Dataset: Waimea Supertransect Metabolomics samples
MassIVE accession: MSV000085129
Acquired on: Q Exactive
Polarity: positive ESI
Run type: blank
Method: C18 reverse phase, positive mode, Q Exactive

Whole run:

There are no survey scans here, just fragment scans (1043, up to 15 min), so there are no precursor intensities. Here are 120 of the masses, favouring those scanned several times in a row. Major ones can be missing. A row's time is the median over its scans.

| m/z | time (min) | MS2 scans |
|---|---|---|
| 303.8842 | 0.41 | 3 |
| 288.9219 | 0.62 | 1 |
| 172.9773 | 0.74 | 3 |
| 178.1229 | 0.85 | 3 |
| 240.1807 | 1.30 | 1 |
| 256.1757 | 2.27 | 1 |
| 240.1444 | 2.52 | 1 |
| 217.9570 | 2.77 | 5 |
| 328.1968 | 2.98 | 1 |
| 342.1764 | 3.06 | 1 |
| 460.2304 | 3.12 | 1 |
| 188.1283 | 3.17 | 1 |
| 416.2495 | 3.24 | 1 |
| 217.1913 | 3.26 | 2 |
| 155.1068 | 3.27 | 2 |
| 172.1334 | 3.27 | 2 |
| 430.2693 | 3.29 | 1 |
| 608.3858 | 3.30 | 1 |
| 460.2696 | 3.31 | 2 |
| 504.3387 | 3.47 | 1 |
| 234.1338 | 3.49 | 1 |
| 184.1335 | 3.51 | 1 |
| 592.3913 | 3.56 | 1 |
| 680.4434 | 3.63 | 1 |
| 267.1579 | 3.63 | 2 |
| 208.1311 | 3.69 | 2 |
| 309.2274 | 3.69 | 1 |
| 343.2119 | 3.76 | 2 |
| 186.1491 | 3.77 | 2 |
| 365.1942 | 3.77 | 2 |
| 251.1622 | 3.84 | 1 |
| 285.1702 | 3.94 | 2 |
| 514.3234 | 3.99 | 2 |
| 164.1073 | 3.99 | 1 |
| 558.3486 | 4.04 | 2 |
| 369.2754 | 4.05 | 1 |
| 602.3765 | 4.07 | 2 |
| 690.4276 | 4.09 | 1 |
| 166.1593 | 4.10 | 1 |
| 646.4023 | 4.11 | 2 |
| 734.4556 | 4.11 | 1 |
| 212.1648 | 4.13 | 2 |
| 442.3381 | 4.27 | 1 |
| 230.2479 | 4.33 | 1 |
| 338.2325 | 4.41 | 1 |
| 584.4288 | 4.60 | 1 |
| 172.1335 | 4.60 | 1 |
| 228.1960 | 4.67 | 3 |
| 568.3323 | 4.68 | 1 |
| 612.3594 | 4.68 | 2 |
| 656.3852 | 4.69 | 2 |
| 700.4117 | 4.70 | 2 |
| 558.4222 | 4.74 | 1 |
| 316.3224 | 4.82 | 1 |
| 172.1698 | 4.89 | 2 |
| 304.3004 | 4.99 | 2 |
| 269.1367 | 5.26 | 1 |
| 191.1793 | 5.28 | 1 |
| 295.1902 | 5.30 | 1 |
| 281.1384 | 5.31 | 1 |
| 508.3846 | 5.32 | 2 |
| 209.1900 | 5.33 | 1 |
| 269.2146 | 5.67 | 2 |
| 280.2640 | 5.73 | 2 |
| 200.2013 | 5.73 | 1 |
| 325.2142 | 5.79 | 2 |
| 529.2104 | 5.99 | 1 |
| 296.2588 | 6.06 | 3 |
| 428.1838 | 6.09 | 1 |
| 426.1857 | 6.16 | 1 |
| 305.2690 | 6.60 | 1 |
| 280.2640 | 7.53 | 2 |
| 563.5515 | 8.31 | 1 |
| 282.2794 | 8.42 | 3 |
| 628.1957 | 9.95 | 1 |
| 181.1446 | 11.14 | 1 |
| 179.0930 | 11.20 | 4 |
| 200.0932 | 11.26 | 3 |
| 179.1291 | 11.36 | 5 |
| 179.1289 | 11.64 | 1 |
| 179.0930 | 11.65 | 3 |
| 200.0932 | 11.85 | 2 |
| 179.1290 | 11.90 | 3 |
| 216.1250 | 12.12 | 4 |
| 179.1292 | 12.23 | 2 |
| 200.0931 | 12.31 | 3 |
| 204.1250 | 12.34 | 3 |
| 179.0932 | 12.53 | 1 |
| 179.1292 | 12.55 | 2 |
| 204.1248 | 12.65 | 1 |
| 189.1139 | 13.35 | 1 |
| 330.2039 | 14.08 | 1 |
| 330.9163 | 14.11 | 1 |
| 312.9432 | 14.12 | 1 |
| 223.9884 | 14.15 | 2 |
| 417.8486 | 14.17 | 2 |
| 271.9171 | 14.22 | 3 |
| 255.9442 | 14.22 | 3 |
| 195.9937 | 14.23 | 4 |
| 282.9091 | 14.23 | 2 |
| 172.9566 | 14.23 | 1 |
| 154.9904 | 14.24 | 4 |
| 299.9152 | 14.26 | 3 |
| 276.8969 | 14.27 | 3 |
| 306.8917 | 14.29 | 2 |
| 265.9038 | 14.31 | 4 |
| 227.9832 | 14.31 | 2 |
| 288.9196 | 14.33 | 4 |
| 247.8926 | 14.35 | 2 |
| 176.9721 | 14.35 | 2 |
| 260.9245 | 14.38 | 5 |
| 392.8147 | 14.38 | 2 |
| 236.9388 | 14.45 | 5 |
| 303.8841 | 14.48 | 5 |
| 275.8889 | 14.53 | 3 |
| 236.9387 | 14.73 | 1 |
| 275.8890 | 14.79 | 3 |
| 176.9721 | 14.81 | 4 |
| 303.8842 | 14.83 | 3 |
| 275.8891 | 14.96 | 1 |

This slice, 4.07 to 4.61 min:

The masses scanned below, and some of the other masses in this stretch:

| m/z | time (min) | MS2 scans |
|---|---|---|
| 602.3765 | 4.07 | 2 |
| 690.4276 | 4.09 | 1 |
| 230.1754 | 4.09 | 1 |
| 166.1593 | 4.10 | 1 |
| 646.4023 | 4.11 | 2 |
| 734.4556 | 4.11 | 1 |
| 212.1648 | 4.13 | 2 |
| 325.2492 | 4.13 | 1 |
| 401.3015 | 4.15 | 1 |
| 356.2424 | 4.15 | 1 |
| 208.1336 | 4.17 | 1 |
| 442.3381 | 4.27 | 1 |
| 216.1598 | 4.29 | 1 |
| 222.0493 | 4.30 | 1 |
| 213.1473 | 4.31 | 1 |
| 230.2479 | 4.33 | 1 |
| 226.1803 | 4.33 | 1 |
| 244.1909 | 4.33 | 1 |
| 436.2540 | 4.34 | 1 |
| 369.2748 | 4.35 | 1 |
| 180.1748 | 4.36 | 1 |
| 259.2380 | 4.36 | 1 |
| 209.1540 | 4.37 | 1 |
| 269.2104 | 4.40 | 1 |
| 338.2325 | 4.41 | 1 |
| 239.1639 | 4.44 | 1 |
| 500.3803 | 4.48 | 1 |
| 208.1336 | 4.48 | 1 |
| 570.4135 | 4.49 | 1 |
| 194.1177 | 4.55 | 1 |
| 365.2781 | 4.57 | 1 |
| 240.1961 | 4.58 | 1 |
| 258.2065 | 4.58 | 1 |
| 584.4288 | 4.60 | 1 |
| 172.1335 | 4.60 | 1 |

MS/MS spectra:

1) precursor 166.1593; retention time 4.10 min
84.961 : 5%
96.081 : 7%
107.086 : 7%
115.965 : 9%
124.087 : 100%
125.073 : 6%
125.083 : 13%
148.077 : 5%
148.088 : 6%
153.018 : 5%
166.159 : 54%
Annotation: The ion is C11H20N+. A better scan would help confirm this.

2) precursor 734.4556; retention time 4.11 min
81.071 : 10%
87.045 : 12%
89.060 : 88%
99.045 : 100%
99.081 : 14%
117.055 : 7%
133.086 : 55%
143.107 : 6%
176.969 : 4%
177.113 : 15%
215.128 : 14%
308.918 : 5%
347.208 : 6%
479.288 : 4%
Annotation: C33H68NO16+; most likely C33H64O16 as [M+NH4]+. No structure assigned. Confidence 0.96.
Peak assignments: 81.071 C6H9+ | 87.045 C4H7O2+ | 89.060 C4H9O2+ | 99.045 C5H7O2+ | 99.081 C6H11O+ | 117.055 C5H9O3+ | 133.086 C6H13O3+ | 143.107 C8H15O2+ | 177.113 C8H17O4+ | 215.128 C11H19O4+ | 347.208 C17H31O7+

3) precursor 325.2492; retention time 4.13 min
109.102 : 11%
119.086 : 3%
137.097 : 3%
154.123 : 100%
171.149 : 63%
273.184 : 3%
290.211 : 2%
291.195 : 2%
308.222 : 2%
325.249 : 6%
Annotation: C18H33N2O3+; most likely C18H32N2O3 as [M+H]+. No structure assigned. Confidence 0.84.
Peak assignments: 109.102 C8H13+ | 154.123 C9H16NO+ | 171.149 C9H19N2O+ | 325.249 C18H33N2O3+ (precursor)

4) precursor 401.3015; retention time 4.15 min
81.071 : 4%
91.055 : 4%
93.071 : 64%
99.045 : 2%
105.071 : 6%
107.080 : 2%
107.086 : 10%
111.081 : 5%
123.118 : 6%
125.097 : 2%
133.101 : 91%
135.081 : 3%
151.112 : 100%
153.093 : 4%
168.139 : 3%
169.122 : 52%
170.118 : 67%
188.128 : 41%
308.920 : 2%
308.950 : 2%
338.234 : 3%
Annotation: Tentative formulas, best first: C21H41N2O5+, score 0.78. The first would be C21H40N2O5 as [M+H]+. Assuming C21H41N2O5+: assigned ions: 188.128 C9H18NO3+, 170.118 C9H16NO2+, 169.122 C10H17O2+, 151.112 C10H15O+, 133.101 C10H13+, 123.118 C9H15+, 111.081 C7H11O+, 107.086 C8H11+, 105.071 C8H9+, 93.071 C7H9+, 91.055 C7H7+.

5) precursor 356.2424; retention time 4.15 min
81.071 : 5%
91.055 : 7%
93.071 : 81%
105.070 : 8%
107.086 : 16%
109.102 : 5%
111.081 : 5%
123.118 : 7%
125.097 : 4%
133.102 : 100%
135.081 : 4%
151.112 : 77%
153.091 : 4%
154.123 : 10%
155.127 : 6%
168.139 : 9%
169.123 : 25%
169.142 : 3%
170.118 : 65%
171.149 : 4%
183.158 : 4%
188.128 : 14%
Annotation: The ion is C19H34NO5+. Confidence 0.99.
Peak assignments: 81.071 C6H9+ | 91.055 C7H7+ | 93.071 C7H9+ | 105.070 C8H9+ | 107.086 C8H11+ | 109.102 C8H13+ | 111.081 C7H11O+ | 123.118 C9H15+ | 133.102 C10H13+ | 135.081 C9H11O+ | 151.112 C10H15O+ | 154.123 C9H16NO+ | 168.139 C10H18NO+ | 169.123 C10H17O2+ | 170.118 C9H16NO2+ | 188.128 C9H18NO3+

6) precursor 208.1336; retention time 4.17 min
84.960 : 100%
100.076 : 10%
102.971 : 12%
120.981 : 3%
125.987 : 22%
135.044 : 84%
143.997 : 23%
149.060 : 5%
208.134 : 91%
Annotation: The ion is C12H18NO2+.

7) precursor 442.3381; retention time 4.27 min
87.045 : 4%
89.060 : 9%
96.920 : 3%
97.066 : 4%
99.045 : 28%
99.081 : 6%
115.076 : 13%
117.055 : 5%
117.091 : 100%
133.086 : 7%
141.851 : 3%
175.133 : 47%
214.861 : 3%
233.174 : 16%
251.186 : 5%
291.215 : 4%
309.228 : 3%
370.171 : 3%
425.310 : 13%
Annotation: [M+NH4]+ of C21H44O8; best candidate, uncertain: PPG (7), CC(O)COC(C)COC(C)COC(C)COC(C)COC(C)COC(C)CO. Confidence 0.66. Class: Organooxygen compounds.
Possible structures for C21H44O8 [M+NH4]+ (probability): 66% PPG (7), CC(O)COC(C)COC(C)COC(C)COC(C)COC(C)COC(C)CO | 4% CC(O)COCC(C)OCC(C)OCC(C)OCC(C)OCC(C)OCC(C)O | 30% other
Peak assignments: 87.045 C4H7O2+ | 89.060 C4H9O2+ | 97.066 C6H9O+ | 99.045 C5H7O2+ | 99.081 C6H11O+ | 115.076 C6H11O2+ | 117.055 C5H9O3+ | 117.091 C6H13O2+ | 133.086 C6H13O3+ | 175.133 C9H19O3+ | 251.186 C12H27O5+

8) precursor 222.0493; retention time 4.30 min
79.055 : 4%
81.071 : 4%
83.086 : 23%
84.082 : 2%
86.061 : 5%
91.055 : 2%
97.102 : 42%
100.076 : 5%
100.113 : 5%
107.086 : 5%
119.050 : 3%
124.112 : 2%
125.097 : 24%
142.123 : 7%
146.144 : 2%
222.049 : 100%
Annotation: [M+H]+ of C8H16BrNO; best candidate, uncertain: 8-bromooctanamide, NC(=O)CCCCCCCBr. Confidence 0.51.
Possible structures for C8H16BrNO [M+H]+ (probability): 51% 8-bromooctanamide, NC(=O)CCCCCCCBr | 49% other
Peak assignments: 79.055 C6H7+ | 81.071 C6H9+ | 83.086 C6H11+ | 86.061 C4H8NO+ | 97.102 C7H13+ | 100.076 C5H10NO+ | 100.113 C6H14N+ | 107.086 C8H11+ | 124.112 C8H14N+ | 142.123 C8H16NO+ loss of HBr | 222.049 C8H17BrNO+ (precursor)

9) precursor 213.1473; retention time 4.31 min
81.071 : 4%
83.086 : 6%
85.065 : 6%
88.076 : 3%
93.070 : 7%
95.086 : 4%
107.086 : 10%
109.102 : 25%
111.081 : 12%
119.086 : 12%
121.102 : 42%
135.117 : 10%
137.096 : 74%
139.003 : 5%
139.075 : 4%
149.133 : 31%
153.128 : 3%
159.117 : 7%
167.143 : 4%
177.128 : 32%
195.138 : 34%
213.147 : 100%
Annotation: Precursor loses H2O to 195.138, 2 H2O to 177.128, CH2O2 + H2O to 149.133. Low-mass fragments fit 149.133 C11H17+, 135.117 C10H15+, 121.102 C9H13+, 111.081 C7H11O+, 109.102 C8H13+, 107.086 C8H11+, 95.086 C7H11+, 93.070 C7H9+, 85.065 C5H9O+, 83.086 C6H11+.

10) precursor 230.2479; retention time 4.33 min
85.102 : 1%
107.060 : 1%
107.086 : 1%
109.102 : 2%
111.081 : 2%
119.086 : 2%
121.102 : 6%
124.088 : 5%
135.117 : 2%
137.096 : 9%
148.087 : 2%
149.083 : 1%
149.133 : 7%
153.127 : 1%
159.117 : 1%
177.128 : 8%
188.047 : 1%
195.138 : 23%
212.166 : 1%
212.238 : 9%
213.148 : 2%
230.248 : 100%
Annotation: Ion formula probably C14H32NO+.

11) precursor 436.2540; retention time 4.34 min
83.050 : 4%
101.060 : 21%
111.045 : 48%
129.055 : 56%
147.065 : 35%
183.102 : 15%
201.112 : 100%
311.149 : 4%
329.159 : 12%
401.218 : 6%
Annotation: [M+NH4]+ of C20H34O9, probably (AA-BD)2 linear, O=C(O)CCCCC(=O)OCCCCOC(=O)CCCCC(=O)OCCCCO. Confidence 0.82.
Possible structures for C20H34O9 [M+NH4]+ (probability): 82% (AA-BD)2 linear, O=C(O)CCCCC(=O)OCCCCOC(=O)CCCCC(=O)OCCCCO | 18% other
Peak assignments: 101.060 C5H9O2+ (piece *CCCCC(=O)O) | 111.045 C6H7O2+ | 129.055 C6H9O3+ | 147.065 C6H11O4+ (piece *OC(=O)CCCCC(=O)O) | 183.102 C10H15O3+ | 201.112 C10H17O4+ | 401.218 C20H33O8+ loss of H2O + NH3

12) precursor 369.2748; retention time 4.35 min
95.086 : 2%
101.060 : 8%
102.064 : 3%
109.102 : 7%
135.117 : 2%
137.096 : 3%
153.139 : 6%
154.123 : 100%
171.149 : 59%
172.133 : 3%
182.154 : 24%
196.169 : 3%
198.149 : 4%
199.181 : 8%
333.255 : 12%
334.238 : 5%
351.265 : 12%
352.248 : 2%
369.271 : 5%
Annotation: C20H37N2O4+; most likely C20H36N2O4 as [M+H]+. No structure assigned. Confidence 0.90.
Possible structures for C20H36N2O4 [M+H]+ (probability): 22% NCC1(CC(=O)OCCOC(=O)CC2(CN)CCCCC2)CCCCC1 | 4% NC(=O)CC1(CNC(=O)CCCCCCCCCC(=O)O)CCCCC1 (in silico) | 74% other
Peak assignments: 101.060 C5H9O2+ | 109.102 C8H13+ | 153.139 C9H17N2+ | 154.123 C9H16NO+ | 171.149 C9H19N2O+ | 182.154 C11H20NO+ | 198.149 C11H20NO2+ | 199.181 C11H23N2O+ | 333.255 C20H33N2O2+ loss of 2 H2O | 351.265 C20H35N2O3+ loss of H2O

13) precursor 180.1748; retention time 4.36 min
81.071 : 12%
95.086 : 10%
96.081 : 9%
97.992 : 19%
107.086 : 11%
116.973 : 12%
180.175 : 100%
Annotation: The ion is C12H22N+. Possibly formed in the source. Confidence 0.99.
Peak assignments: 81.071 C6H9+ loss of C6H13N | 95.086 C7H11+ loss of C5H11N | 96.081 C6H10N+ loss of C6H12 | 107.086 C8H11+ loss of C4H11N | 180.175 C12H22N+ (precursor)

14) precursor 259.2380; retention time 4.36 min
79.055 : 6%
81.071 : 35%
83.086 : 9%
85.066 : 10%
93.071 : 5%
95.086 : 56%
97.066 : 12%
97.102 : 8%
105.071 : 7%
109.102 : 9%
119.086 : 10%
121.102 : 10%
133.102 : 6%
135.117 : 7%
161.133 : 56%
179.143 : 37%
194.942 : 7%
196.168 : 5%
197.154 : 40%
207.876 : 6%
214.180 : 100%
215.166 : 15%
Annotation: Precursor loses C2H7N to 214.180. Low-mass fragments fit 97.102 C7H13+, 85.066 C5H9O+, 83.086 C6H11+.

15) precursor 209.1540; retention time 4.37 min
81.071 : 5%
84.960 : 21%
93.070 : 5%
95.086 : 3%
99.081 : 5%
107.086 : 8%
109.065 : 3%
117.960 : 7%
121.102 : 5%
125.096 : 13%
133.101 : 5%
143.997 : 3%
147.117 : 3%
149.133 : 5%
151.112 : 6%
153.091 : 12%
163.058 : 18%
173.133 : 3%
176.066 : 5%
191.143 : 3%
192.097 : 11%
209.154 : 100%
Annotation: The ion is C13H21O2+. Confidence 1.00.
Peak assignments: 81.071 C6H9+ | 93.070 C7H9+ | 95.086 C7H11+ | 99.081 C6H11O+ | 107.086 C8H11+ | 109.065 C7H9O+ | 121.102 C9H13+ loss of C4H8O2 | 125.096 C8H13O+ loss of C5H8O | 133.101 C10H13+ loss of C3H8O2 | 147.117 C11H15+ loss of C2H6O2 | 149.133 C11H17+ loss of C2H4O2 | 151.112 C10H15O+ loss of C3H6O | 153.091 C9H13O2+ loss of C4H8 | 173.133 C13H17+ loss of 2 H2O | 209.154 C13H21O2+ (precursor)

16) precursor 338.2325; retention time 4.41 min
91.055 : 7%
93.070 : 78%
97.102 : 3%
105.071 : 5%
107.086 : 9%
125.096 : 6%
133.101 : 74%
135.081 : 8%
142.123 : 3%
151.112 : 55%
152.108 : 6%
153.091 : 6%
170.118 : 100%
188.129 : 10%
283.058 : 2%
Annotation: The ion is C19H32NO4+. Confidence 0.99.
Peak assignments: 91.055 C7H7+ | 93.070 C7H9+ | 105.071 C8H9+ | 107.086 C8H11+ | 125.096 C8H13O+ | 133.101 C10H13+ | 135.081 C9H11O+ | 151.112 C10H15O+ | 152.108 C9H14NO+ | 153.091 C9H13O2+ | 170.118 C9H16NO2+ | 188.129 C9H18NO3+

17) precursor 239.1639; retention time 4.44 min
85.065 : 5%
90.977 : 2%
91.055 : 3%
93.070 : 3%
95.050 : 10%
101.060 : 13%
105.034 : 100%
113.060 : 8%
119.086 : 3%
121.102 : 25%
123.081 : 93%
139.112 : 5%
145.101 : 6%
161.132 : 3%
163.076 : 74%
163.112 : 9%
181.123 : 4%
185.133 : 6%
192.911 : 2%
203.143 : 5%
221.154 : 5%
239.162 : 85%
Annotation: Tentative formulas, best first: C14H23O3+, score 0.77. Assuming C14H23O3+: assigned ions: 221.154 C14H21O2+, 203.143 C14H19O+, 185.133 C14H17+, 163.112 C11H15O+, 145.101 C11H13+, 139.112 C9H15O+, 123.081 C8H11O+, 121.102 C9H13+, 113.060 C6H9O2+, 105.034 C7H5O+, 101.060 C5H9O2+, 95.050 C6H7O+, 85.065 C5H9O+.

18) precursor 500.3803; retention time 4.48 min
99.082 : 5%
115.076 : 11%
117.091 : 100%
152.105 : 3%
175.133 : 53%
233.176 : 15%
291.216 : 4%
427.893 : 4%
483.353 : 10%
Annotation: [M+NH4]+ of C24H50O9; best candidate, uncertain: PPG (8), CC(O)COC(C)COC(C)COC(C)COC(C)COC(C)COC(C)COC(C)CO. Confidence 0.66.
Possible structures for C24H50O9 [M+NH4]+ (probability): 66% PPG (8), CC(O)COC(C)COC(C)COC(C)COC(C)COC(C)COC(C)COC(C)CO | 5% OCCCOCCCOCCCOCCCOCCCOCCCOCCCOCCCO | 4% CC(O)COC(C)COC(C)COC(C)COCC(C)OCC(C)OCC(C)OCC(C)O | 25% other
Peak assignments: 99.082 C6H11O+ | 115.076 C6H11O2+ | 117.091 C6H13O2+ | 175.133 C9H19O3+ | 233.176 C12H25O4+

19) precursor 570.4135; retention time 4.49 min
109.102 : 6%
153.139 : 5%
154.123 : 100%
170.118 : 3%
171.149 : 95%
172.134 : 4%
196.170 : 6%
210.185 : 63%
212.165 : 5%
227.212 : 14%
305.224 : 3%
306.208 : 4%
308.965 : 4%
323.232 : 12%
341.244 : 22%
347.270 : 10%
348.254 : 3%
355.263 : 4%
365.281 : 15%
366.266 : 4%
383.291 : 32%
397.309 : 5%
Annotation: Ion formula probably C30H56N3O7+. Confidence 0.75.
Peak assignments: 109.102 C8H13+ | 153.139 C9H17N2+ | 154.123 C9H16NO+ | 171.149 C9H19N2O+ | 172.134 C9H18NO2+ | 196.170 C12H22NO+ | 210.185 C13H24NO+ | 212.165 C12H22NO2+ | 227.212 C13H27N2O+ | 306.208 C18H28NO3+ | 341.244 C18H33N2O4+ | 347.270 C21H35N2O2+ | 365.281 C21H37N2O3+ | 383.291 C21H39N2O4+ | 397.309 C22H41N2O4+

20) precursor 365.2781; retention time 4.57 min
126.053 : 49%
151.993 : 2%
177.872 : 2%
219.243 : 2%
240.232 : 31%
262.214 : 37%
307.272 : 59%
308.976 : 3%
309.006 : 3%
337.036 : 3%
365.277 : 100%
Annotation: Lauramidopropyl betaine, CCCCCCCCCCCC(=O)NCCC[N+](C)(C)CC(=O)[O-] or a close isomer (C19H38N2O3, [M+Na]+). Confidence 0.94.
Peak assignments: 126.053 C4H9NNaO2+ | 262.214 C15H29NNaO+ | 307.272 C17H36N2NaO+ loss of C2H2O2 | 365.277 C19H38N2NaO3+ (precursor)

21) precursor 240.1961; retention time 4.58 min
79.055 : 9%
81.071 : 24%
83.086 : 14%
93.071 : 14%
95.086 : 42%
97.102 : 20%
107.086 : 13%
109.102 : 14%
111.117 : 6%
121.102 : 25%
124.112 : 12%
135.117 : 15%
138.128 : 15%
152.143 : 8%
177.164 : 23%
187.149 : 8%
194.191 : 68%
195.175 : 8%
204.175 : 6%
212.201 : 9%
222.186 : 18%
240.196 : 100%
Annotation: The ion is C14H26NO2+. Confidence 1.00.
Peak assignments: 79.055 C6H7+ | 81.071 C6H9+ | 83.086 C6H11+ | 93.071 C7H9+ | 95.086 C7H11+ | 97.102 C7H13+ | 107.086 C8H11+ | 109.102 C8H13+ | 111.117 C8H15+ | 121.102 C9H13+ | 124.112 C8H14N+ | 135.117 C10H15+ | 138.128 C9H16N+ | 152.143 C10H18N+ loss of C4H8O2 | 177.164 C13H21+ loss of CH5NO2 | 187.149 C14H19+ loss of 2 H2O + NH3 | 194.191 C13H24N+ loss of CH2O2 | 195.175 C13H23O+ loss of CH3NO | 204.175 C14H22N+ loss of 2 H2O | 222.186 C14H24NO+ loss of H2O | 240.196 C14H26NO2+ (precursor)

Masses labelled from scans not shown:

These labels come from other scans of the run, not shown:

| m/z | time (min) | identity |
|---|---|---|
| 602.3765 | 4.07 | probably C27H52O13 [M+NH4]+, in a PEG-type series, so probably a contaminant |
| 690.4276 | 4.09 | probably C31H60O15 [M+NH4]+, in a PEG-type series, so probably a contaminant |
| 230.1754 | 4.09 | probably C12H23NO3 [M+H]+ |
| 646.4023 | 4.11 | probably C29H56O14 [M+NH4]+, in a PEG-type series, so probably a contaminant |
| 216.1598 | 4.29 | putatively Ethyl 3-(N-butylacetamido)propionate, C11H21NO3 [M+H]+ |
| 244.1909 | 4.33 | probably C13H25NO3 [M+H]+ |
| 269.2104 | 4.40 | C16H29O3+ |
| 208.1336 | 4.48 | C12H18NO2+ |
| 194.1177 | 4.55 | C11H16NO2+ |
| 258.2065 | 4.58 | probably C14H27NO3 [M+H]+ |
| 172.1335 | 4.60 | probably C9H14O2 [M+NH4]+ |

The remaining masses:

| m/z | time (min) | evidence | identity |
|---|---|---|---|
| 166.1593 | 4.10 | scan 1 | probably C11H20N+ |
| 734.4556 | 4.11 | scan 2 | probably C33H64O16 [M+NH4]+, in a PEG-type series, so probably a contaminant |
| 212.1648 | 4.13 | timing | probably [M+H-H2O]+ of the molecule that gives 230.1754 (C12H23NO3) |
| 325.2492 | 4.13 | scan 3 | probably C18H32N2O3 [M+H]+ |
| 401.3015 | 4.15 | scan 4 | not assigned |
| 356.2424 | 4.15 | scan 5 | C19H34NO5+ |
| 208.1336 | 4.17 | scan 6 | probably C12H18NO2+ |
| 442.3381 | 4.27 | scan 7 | tentatively PPG (7), C21H44O8 [M+NH4]+, usually a lab contaminant |
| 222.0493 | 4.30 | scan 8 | tentatively 8-bromooctanamide, C8H16BrNO [M+H]+ |
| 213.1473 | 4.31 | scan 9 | not assigned |
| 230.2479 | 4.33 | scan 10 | tentatively C14H32NO+ |
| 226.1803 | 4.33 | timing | probably [M+H-H2O]+ of the molecule that gives 244.1909 (C13H25NO3) |
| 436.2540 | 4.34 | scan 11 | likely (AA-BD)2 linear, C20H34O9 [M+NH4]+, usually a lab contaminant |
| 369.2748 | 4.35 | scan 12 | probably C20H36N2O4 [M+H]+ |
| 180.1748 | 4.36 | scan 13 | C12H22N+ |
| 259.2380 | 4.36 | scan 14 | not assigned |
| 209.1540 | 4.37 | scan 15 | C13H21O2+ |
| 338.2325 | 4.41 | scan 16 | C19H32NO4+ |
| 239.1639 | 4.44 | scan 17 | not assigned |
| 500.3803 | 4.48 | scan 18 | tentatively PPG (8), C24H50O9 [M+NH4]+, usually a lab contaminant |
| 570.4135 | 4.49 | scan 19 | tentatively C30H56N3O7+ |
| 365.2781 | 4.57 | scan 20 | Lauramidopropyl betaine or an isomer, C19H38N2O3 [M+Na]+, usually a lab contaminant |
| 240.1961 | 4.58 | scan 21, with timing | probably [M+H-H2O]+ of the molecule that gives 258.2065 (C14H27NO3) |
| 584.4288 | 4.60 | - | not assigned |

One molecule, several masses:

- At 4.09 min, 2 masses probably come from one molecule, C12H23NO3: 230.1754 [M+H]+ and 212.1648 [M+H-H2O]+.
- At 4.33 min, 2 masses probably come from one molecule, C13H25NO3: 244.1909 [M+H]+ and 226.1803 [M+H-H2O]+.
- At 4.58 min, 2 masses probably come from one molecule, C14H27NO3: 258.2065 [M+H]+ and 240.1961 [M+H-H2O]+.